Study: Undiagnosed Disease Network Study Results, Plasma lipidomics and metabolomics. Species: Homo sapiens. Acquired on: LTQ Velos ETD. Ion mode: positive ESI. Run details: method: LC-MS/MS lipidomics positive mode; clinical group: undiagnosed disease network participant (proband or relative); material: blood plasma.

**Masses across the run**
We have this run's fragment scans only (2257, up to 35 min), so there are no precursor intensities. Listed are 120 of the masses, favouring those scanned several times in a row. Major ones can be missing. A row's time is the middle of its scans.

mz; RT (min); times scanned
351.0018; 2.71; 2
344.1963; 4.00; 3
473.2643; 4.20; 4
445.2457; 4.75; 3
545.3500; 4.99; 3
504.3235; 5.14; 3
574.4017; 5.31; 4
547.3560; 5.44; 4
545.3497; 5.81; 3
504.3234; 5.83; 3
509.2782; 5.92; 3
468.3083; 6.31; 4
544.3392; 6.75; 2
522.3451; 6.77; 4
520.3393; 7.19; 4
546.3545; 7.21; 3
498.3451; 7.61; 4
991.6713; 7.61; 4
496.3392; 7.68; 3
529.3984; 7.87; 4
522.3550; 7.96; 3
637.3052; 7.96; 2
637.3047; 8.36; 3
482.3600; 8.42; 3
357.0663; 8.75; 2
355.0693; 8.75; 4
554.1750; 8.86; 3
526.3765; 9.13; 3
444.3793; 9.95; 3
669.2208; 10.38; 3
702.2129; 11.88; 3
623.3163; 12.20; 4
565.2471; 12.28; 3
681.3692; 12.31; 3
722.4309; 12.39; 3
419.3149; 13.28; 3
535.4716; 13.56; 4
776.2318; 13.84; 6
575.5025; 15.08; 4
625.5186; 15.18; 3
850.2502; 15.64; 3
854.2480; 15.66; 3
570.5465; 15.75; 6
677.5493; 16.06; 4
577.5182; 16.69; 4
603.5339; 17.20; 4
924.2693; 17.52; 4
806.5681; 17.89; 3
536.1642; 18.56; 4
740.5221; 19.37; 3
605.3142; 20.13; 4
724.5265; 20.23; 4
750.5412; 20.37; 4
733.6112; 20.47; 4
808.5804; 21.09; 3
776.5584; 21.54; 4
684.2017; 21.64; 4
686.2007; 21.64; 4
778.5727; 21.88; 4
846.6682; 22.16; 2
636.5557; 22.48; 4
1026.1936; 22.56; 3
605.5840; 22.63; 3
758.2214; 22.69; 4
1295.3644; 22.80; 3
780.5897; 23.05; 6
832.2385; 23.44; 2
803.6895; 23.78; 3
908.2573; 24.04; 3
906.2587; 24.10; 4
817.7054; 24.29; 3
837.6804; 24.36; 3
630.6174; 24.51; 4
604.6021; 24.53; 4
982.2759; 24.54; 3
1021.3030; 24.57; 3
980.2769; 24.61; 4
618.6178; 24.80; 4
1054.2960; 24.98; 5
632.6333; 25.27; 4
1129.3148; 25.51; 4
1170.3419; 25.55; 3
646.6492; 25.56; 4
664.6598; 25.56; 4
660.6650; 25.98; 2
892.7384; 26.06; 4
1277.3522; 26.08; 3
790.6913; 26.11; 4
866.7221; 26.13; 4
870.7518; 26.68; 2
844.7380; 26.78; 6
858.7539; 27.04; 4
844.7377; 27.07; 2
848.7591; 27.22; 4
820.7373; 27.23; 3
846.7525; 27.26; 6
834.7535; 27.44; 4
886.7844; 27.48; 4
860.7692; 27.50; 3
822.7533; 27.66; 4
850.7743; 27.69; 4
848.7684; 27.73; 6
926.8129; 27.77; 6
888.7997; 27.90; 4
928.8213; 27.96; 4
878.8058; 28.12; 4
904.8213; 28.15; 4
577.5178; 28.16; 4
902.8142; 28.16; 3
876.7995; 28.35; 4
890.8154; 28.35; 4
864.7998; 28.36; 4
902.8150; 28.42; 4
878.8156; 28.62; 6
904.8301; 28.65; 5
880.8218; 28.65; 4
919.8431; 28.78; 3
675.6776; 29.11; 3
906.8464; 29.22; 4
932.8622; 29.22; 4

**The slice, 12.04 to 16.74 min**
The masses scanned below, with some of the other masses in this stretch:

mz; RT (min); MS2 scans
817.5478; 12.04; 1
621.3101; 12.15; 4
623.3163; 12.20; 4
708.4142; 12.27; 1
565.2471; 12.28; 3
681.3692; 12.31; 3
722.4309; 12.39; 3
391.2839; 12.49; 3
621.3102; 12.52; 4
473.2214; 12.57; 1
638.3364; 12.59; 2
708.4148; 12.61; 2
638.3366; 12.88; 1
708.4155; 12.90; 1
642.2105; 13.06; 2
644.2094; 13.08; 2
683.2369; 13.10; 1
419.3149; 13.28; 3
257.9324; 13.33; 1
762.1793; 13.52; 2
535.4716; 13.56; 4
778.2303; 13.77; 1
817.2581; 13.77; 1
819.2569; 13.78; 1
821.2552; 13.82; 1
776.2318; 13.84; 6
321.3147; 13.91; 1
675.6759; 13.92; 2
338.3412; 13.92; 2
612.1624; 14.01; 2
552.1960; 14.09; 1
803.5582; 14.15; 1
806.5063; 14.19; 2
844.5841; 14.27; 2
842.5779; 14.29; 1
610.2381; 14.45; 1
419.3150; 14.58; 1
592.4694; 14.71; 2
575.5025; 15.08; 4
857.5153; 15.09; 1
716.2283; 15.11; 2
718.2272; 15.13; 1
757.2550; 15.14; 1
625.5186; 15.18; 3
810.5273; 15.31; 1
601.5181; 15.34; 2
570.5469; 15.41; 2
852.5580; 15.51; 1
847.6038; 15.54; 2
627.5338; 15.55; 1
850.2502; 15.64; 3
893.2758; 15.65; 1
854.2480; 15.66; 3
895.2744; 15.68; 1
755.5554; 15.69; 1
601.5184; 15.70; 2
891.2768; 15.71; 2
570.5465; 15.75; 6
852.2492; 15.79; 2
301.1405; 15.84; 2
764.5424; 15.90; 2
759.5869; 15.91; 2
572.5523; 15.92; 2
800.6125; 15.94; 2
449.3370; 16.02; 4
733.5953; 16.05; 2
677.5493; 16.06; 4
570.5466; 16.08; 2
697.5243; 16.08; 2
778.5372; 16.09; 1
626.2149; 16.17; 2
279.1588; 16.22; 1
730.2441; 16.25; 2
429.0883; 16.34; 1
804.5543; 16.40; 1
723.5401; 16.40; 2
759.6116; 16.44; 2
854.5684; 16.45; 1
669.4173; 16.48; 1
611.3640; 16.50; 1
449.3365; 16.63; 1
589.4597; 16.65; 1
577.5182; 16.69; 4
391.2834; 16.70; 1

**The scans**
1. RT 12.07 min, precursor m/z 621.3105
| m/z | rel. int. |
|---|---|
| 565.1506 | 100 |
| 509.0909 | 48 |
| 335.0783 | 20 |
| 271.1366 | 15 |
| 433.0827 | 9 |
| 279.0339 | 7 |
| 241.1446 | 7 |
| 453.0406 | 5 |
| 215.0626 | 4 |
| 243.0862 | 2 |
Ion formula C33H51O7P2+; adduct and structure open. This scan alone may not settle the call. Much of the strong signal is not assigned to this ion.

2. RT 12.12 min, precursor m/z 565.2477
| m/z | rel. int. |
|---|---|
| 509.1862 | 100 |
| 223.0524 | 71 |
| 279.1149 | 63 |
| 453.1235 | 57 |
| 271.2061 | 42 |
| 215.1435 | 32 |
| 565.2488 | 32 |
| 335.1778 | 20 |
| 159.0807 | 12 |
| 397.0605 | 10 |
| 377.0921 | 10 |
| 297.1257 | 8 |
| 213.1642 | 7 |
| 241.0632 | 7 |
Assigned product ions: 509.1862 C25H35O7P2+, 279.1149 C15H20O3P+, 223.0524 C11H12O3P+. Best ion formula, uncertain: C29H43O7P2+.

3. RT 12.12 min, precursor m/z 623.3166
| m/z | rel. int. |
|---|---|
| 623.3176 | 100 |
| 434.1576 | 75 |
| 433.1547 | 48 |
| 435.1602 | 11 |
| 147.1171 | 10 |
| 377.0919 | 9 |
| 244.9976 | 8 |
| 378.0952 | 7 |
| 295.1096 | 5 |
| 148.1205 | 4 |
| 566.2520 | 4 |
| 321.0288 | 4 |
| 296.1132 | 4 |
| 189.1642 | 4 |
Best ion formula, uncertain: C33H51O7P2+. The selected precursor is its M+2 isotope peak.

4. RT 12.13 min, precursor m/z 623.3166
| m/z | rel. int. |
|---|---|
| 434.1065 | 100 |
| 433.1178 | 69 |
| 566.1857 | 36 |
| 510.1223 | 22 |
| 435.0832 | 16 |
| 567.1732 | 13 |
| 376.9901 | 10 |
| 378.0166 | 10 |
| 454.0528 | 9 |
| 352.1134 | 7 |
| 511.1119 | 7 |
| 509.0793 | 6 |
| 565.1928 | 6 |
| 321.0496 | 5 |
Best ion formula, uncertain: C33H51O7P2+. The selected precursor is its M+2 isotope peak.

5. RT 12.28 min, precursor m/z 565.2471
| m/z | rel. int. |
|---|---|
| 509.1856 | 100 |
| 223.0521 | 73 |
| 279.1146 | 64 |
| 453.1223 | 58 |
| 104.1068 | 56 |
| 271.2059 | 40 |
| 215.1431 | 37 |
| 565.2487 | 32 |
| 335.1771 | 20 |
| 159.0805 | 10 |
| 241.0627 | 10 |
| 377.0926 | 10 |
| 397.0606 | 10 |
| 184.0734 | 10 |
Fragments: 509.1856 C25H35O7P2+, 279.1146 C15H20O3P+, 223.0521 C11H12O3P+. Best ion formula, uncertain: C29H43O7P2+.

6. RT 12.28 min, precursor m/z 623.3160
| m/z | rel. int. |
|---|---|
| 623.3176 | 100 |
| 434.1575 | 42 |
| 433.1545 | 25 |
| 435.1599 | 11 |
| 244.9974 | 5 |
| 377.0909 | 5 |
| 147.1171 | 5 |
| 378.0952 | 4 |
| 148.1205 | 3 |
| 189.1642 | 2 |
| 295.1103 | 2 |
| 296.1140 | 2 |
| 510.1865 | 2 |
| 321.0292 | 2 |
Best ion formula, uncertain: C33H51O7P2+. The selected precursor is its M+2 isotope peak.

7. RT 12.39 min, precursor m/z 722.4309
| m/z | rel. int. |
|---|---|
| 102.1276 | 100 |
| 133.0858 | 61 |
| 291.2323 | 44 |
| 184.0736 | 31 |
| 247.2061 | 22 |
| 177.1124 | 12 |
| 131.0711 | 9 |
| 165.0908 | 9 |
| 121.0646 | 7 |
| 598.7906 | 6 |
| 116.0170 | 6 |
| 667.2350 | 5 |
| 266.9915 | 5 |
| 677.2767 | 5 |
By mass alone: 133.0858 C6H13O3+, 121.0646 C8H9O+, 102.1276 C6H16N+. Possible markers: 133.0858 (polyethylene glycol unit).

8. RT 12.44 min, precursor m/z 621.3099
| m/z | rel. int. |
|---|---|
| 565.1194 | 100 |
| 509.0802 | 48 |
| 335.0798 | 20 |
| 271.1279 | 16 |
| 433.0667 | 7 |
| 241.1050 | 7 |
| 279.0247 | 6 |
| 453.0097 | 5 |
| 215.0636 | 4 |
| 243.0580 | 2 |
Ion formula C33H51O7P2+; adduct and structure open. This scan alone may not settle the call. Much of the strong signal is not assigned to this ion.

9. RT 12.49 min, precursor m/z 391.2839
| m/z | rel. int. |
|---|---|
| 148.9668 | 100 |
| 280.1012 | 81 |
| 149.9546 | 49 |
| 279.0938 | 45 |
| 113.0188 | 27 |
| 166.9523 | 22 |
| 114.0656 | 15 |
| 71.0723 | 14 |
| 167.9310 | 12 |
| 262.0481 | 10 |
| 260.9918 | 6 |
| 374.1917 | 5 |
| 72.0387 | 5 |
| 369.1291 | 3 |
Best ion formula, uncertain: C24H39O4+. This scan alone may not settle the call. Much of the strong signal is not assigned to this ion.

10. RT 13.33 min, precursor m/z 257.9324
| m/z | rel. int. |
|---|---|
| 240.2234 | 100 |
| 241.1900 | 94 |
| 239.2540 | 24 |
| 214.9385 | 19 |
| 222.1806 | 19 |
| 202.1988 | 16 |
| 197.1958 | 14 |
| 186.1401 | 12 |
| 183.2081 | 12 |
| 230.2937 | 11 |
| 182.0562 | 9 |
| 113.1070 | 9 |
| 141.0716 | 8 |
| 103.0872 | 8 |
No confident match or formula.

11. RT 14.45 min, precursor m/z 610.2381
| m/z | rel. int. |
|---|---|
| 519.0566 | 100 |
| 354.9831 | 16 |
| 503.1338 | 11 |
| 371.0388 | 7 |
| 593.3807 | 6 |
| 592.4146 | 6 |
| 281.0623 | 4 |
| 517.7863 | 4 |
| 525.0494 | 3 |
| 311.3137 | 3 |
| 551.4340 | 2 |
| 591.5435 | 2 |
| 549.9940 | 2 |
Reads as siloxane background ion. This scan alone may not settle the call.

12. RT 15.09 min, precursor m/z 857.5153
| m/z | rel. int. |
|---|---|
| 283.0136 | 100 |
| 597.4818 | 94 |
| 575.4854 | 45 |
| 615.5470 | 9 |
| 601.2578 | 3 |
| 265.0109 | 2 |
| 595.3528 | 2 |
Ion formula C43H79NaO13P+; adduct and structure open. This scan alone may not settle the call.

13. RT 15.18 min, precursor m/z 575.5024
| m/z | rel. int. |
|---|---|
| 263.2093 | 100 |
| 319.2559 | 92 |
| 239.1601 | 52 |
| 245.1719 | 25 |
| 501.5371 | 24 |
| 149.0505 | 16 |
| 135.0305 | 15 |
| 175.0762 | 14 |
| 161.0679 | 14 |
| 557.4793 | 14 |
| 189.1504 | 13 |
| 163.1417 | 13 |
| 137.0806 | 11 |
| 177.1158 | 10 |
Best ion formula, uncertain: C37H67O4+. This scan alone may not settle the call. Much of the strong signal is not assigned to this ion.

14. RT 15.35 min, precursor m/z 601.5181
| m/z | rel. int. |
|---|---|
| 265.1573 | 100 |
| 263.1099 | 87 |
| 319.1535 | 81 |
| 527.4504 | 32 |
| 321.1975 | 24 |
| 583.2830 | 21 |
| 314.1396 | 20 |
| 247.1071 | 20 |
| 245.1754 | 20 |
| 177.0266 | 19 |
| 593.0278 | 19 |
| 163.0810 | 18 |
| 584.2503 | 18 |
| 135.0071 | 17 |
Best ion formula, uncertain: C39H69O4+. This scan alone may not settle the call. Much of the strong signal is not assigned to this ion.

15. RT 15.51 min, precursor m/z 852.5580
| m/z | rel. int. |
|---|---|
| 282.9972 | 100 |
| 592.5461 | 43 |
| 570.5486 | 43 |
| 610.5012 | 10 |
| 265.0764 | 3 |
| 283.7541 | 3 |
Best ion formula, uncertain: C43H83NO13P+. Another ion of the same compound would help confirm this.

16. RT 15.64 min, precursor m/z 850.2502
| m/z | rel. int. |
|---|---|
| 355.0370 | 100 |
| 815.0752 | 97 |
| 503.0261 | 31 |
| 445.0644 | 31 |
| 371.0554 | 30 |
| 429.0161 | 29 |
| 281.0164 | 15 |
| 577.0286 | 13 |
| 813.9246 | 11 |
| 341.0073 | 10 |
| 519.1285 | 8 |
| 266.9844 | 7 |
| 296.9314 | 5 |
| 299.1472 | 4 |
Reads as siloxane background ion. This scan alone may not settle the call.

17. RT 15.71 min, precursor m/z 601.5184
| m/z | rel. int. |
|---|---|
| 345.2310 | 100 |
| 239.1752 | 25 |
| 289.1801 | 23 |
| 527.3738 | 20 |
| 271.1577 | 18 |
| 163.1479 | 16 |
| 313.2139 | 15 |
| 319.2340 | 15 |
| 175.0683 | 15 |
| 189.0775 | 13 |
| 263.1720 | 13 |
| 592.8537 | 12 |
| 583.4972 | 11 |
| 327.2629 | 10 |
Ion formula C39H69O4+; adduct and structure open. This scan alone may not settle the call. Much of the strong signal is not assigned to this ion.

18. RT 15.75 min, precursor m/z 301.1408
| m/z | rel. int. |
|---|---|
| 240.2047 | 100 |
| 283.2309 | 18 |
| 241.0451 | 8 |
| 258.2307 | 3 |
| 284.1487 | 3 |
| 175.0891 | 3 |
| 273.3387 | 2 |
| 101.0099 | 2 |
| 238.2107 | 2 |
Best ion formula, uncertain: C16H22NaO4+. This scan alone may not settle the call. Much of the strong signal is not assigned to this ion.

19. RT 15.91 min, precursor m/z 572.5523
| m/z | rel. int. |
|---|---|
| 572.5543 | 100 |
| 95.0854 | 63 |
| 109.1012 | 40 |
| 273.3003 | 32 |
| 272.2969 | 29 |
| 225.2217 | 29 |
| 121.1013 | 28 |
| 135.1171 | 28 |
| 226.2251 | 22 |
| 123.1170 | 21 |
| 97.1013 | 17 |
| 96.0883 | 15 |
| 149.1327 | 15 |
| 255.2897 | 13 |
By mass alone: 135.1171 C10H15+, 123.1170 C9H15+, 121.1013 C9H13+, 109.1012 C8H13+, 95.0854 C7H11+.

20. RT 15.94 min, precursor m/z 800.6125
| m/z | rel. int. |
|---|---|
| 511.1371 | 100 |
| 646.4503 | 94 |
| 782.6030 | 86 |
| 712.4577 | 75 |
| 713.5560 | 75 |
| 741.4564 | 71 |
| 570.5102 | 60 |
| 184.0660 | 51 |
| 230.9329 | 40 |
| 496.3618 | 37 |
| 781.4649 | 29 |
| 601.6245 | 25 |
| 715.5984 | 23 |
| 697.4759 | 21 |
Best ion formula, uncertain: C45H87NO8P+. This scan alone may not settle the call.

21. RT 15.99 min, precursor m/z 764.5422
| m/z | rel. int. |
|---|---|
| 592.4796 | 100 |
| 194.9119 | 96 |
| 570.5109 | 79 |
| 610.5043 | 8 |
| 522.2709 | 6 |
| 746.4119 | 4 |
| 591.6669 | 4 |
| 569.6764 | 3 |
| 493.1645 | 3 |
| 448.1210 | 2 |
Best ion formula, uncertain: C40H79NO10P+. This scan alone may not settle the call.

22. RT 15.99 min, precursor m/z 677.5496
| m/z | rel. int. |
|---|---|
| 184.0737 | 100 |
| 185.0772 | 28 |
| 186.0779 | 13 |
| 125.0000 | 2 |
Best ion formula, uncertain: C37H76N2O6P+. The selected precursor is its M+2 isotope peak.

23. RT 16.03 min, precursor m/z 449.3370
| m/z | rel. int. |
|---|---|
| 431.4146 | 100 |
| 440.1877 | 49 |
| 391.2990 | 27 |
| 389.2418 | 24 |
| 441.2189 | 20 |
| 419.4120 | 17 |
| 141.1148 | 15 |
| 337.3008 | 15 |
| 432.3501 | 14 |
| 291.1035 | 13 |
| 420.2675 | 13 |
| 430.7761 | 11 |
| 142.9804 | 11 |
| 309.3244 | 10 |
Best ion formula, uncertain: C26H45N2O4+. This scan alone may not settle the call. Much of the strong signal is not assigned to this ion.

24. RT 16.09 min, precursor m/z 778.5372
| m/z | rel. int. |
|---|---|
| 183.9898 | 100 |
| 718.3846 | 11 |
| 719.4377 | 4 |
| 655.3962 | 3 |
Best ion formula, uncertain: C44H77NO8P+. Much of the strong signal is not assigned to this ion.

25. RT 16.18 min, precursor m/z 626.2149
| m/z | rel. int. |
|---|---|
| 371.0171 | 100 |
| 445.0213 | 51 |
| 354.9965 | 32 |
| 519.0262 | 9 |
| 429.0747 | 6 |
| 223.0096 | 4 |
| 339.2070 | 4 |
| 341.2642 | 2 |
Reads as siloxane background ion. This scan alone may not settle the call.

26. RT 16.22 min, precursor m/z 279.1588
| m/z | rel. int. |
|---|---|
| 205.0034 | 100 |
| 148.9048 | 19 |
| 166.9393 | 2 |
Best ion formula, uncertain: C16H23O4+. Much of the strong signal is not assigned to this ion.

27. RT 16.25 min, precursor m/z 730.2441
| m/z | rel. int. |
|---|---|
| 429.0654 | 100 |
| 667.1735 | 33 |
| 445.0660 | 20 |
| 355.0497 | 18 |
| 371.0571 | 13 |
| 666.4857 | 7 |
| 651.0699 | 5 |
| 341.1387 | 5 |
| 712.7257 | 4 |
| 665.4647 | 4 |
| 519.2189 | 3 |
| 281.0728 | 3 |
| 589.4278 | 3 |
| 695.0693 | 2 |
Reads as siloxane background ion. This scan alone may not settle the call.

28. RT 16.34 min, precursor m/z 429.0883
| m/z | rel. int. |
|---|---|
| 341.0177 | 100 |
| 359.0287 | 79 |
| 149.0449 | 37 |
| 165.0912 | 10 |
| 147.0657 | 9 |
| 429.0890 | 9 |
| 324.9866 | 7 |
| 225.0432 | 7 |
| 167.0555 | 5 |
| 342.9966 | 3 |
Reads as siloxane background ion.

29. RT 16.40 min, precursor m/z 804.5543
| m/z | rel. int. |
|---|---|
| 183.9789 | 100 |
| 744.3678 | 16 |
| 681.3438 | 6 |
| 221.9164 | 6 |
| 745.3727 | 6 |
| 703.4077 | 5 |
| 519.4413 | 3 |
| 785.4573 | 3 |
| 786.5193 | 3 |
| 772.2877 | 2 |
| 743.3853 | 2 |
Tentatively the lipid PC 38:7 (C46H78NO8P, [M+H]+). This scan alone may not settle the call.

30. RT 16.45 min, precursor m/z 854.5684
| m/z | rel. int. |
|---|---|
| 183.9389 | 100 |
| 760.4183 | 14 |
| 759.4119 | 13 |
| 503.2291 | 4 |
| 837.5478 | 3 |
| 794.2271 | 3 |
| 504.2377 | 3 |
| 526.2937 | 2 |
Best ion formula, uncertain: C50H81NO8P+. This scan alone may not settle the call.

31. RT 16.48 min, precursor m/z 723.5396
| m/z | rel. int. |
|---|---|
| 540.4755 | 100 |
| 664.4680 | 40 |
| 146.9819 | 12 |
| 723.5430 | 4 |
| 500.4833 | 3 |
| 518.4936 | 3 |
Peaks explained: 664.4680 C36H68NNaO6P+, 540.4755 C34H63NNaO2+. Tentatively the lipid SM 34:2;O2 (C39H77N2O6P, [M+Na]+).

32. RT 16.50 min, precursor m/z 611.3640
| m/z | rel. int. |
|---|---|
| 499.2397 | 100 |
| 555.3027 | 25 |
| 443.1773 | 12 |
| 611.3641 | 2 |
Fragment formulas: 555.3027 C36H44O3P+, 499.2397 C32H36O3P+, 443.1773 C28H28O3P+. Best ion formula, uncertain: C40H52O3P+.
Ranked candidates for C40H51O3P [M+H]+: CC(C)(C)c1ccc(OP(Oc2ccc(-c3ccccc3)cc2)Oc2ccc(C(C)(C)C)cc2C(C)(C)C)c(C(C)(C)C)c1 (in silico) 10% | none of these 90%

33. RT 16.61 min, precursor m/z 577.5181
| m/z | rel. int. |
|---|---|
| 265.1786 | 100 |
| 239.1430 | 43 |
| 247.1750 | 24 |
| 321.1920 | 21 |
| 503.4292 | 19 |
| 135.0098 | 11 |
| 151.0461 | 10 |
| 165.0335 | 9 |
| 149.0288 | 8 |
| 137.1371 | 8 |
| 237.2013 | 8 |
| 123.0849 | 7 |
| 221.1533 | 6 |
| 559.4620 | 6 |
Best ion formula, uncertain: C37H69O4+.

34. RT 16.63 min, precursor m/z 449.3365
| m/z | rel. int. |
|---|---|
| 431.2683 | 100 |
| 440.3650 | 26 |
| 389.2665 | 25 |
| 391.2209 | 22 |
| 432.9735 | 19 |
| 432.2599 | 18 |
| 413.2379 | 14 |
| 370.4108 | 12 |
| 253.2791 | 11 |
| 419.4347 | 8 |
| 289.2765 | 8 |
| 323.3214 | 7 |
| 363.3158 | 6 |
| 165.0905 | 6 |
Best ion formula, uncertain: C26H45N2O4+. This scan alone may not settle the call. Much of the strong signal is not assigned to this ion.

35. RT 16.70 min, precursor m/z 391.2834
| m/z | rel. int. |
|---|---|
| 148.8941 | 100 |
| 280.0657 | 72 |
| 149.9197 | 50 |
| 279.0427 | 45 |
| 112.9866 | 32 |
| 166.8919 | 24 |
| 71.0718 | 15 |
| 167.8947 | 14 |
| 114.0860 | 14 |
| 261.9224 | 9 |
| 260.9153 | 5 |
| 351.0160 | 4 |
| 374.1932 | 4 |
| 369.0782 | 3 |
Best ion formula, uncertain: C24H39O4+. This scan alone may not settle the call. Much of the strong signal is not assigned to this ion.

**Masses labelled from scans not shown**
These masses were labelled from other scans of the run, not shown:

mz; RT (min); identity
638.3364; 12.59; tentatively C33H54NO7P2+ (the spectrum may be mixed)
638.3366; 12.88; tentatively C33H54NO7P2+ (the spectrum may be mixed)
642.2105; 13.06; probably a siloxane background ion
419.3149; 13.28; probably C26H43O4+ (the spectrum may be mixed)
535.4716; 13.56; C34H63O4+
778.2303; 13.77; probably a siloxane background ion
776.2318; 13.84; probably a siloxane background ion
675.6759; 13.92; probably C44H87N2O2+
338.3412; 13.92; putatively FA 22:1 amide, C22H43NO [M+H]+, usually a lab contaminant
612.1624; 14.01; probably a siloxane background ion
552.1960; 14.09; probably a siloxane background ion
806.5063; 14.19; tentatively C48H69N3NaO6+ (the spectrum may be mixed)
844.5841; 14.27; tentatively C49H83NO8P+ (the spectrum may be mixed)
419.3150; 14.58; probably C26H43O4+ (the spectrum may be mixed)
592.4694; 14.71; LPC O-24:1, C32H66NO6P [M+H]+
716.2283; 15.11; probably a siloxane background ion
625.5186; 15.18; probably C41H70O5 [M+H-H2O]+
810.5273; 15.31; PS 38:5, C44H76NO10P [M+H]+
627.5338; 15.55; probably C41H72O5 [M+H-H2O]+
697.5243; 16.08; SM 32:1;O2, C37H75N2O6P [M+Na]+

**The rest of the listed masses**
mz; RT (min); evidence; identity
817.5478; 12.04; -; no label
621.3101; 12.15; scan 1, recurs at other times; probably C33H51O7P2+ (the spectrum may be mixed) (perhaps background, or a peak's tail)
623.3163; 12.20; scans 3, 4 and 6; perhaps an isotope peak of C33H51O7P2+
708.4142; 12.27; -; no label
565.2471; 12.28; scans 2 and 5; tentatively C29H43O7P2+
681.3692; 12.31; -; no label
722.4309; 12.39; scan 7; no label
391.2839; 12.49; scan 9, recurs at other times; tentatively C24H39O4+ (the spectrum may be mixed) (perhaps background, or a peak's tail)
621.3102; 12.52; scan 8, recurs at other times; probably C33H51O7P2+ (the spectrum may be mixed) (perhaps background, or a peak's tail)
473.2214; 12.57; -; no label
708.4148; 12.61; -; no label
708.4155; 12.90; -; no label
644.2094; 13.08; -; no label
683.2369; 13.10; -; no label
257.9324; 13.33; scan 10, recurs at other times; no label (perhaps background, or a peak's tail)
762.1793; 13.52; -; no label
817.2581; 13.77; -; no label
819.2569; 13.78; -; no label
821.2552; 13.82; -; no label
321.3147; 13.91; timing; probably [M+H-NH3]+ of the molecule that gives 338.3412 (putatively FA 22:1 amide), usually a lab contaminant
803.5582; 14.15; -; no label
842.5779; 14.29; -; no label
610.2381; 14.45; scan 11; probably a siloxane background ion
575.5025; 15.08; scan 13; tentatively C37H67O4+ (the spectrum may be mixed)
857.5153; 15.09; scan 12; probably C43H79NaO13P+
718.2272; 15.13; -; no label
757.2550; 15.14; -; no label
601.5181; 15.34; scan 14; tentatively C39H69O4+ (the spectrum may be mixed)
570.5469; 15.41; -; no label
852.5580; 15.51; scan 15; tentatively C43H83NO13P+
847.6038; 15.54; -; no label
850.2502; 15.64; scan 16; probably a siloxane background ion
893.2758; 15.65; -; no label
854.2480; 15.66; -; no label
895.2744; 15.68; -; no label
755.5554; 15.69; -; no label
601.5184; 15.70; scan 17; probably C39H69O4+ (the spectrum may be mixed)
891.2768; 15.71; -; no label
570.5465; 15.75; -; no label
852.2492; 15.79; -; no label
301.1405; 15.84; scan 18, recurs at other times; tentatively C16H22NaO4+ (the spectrum may be mixed) (perhaps background, or a peak's tail)
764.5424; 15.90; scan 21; tentatively C40H79NO10P+
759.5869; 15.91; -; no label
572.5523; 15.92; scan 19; no label
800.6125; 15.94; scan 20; tentatively C45H87NO8P+
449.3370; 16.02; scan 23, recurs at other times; tentatively C26H45N2O4+ (the spectrum may be mixed) (perhaps background, or a peak's tail)
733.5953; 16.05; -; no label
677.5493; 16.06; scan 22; perhaps an isotope peak of C37H76N2O6P+
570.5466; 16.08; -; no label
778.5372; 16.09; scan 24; tentatively C44H77NO8P+ (the spectrum may be mixed)
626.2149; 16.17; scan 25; probably a siloxane background ion
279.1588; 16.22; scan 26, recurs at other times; tentatively C16H23O4+ (the spectrum may be mixed) (perhaps background, or a peak's tail)
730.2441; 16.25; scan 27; probably a siloxane background ion
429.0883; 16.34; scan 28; probably a siloxane background ion
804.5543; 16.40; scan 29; tentatively PC 38:7, C46H78NO8P [M+H]+
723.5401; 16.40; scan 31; tentatively SM 34:2;O2, C39H77N2O6P [M+Na]+
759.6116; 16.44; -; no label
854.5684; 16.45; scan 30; tentatively C50H81NO8P+
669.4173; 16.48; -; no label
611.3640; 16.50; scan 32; tentatively C40H52O3P+
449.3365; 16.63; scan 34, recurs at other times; tentatively C26H45N2O4+ (the spectrum may be mixed) (perhaps background, or a peak's tail)
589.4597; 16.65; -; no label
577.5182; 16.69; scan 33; tentatively C37H69O4+
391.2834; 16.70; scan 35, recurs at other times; tentatively C24H39O4+ (the spectrum may be mixed) (perhaps background, or a peak's tail)

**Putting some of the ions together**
- At 13.92 min, 2 masses probably come from one molecule, putatively FA 22:1 amide (C22H43NO), usually a lab contaminant: 338.3412 [M+H]+ and 321.3147 [M+H-NH3]+.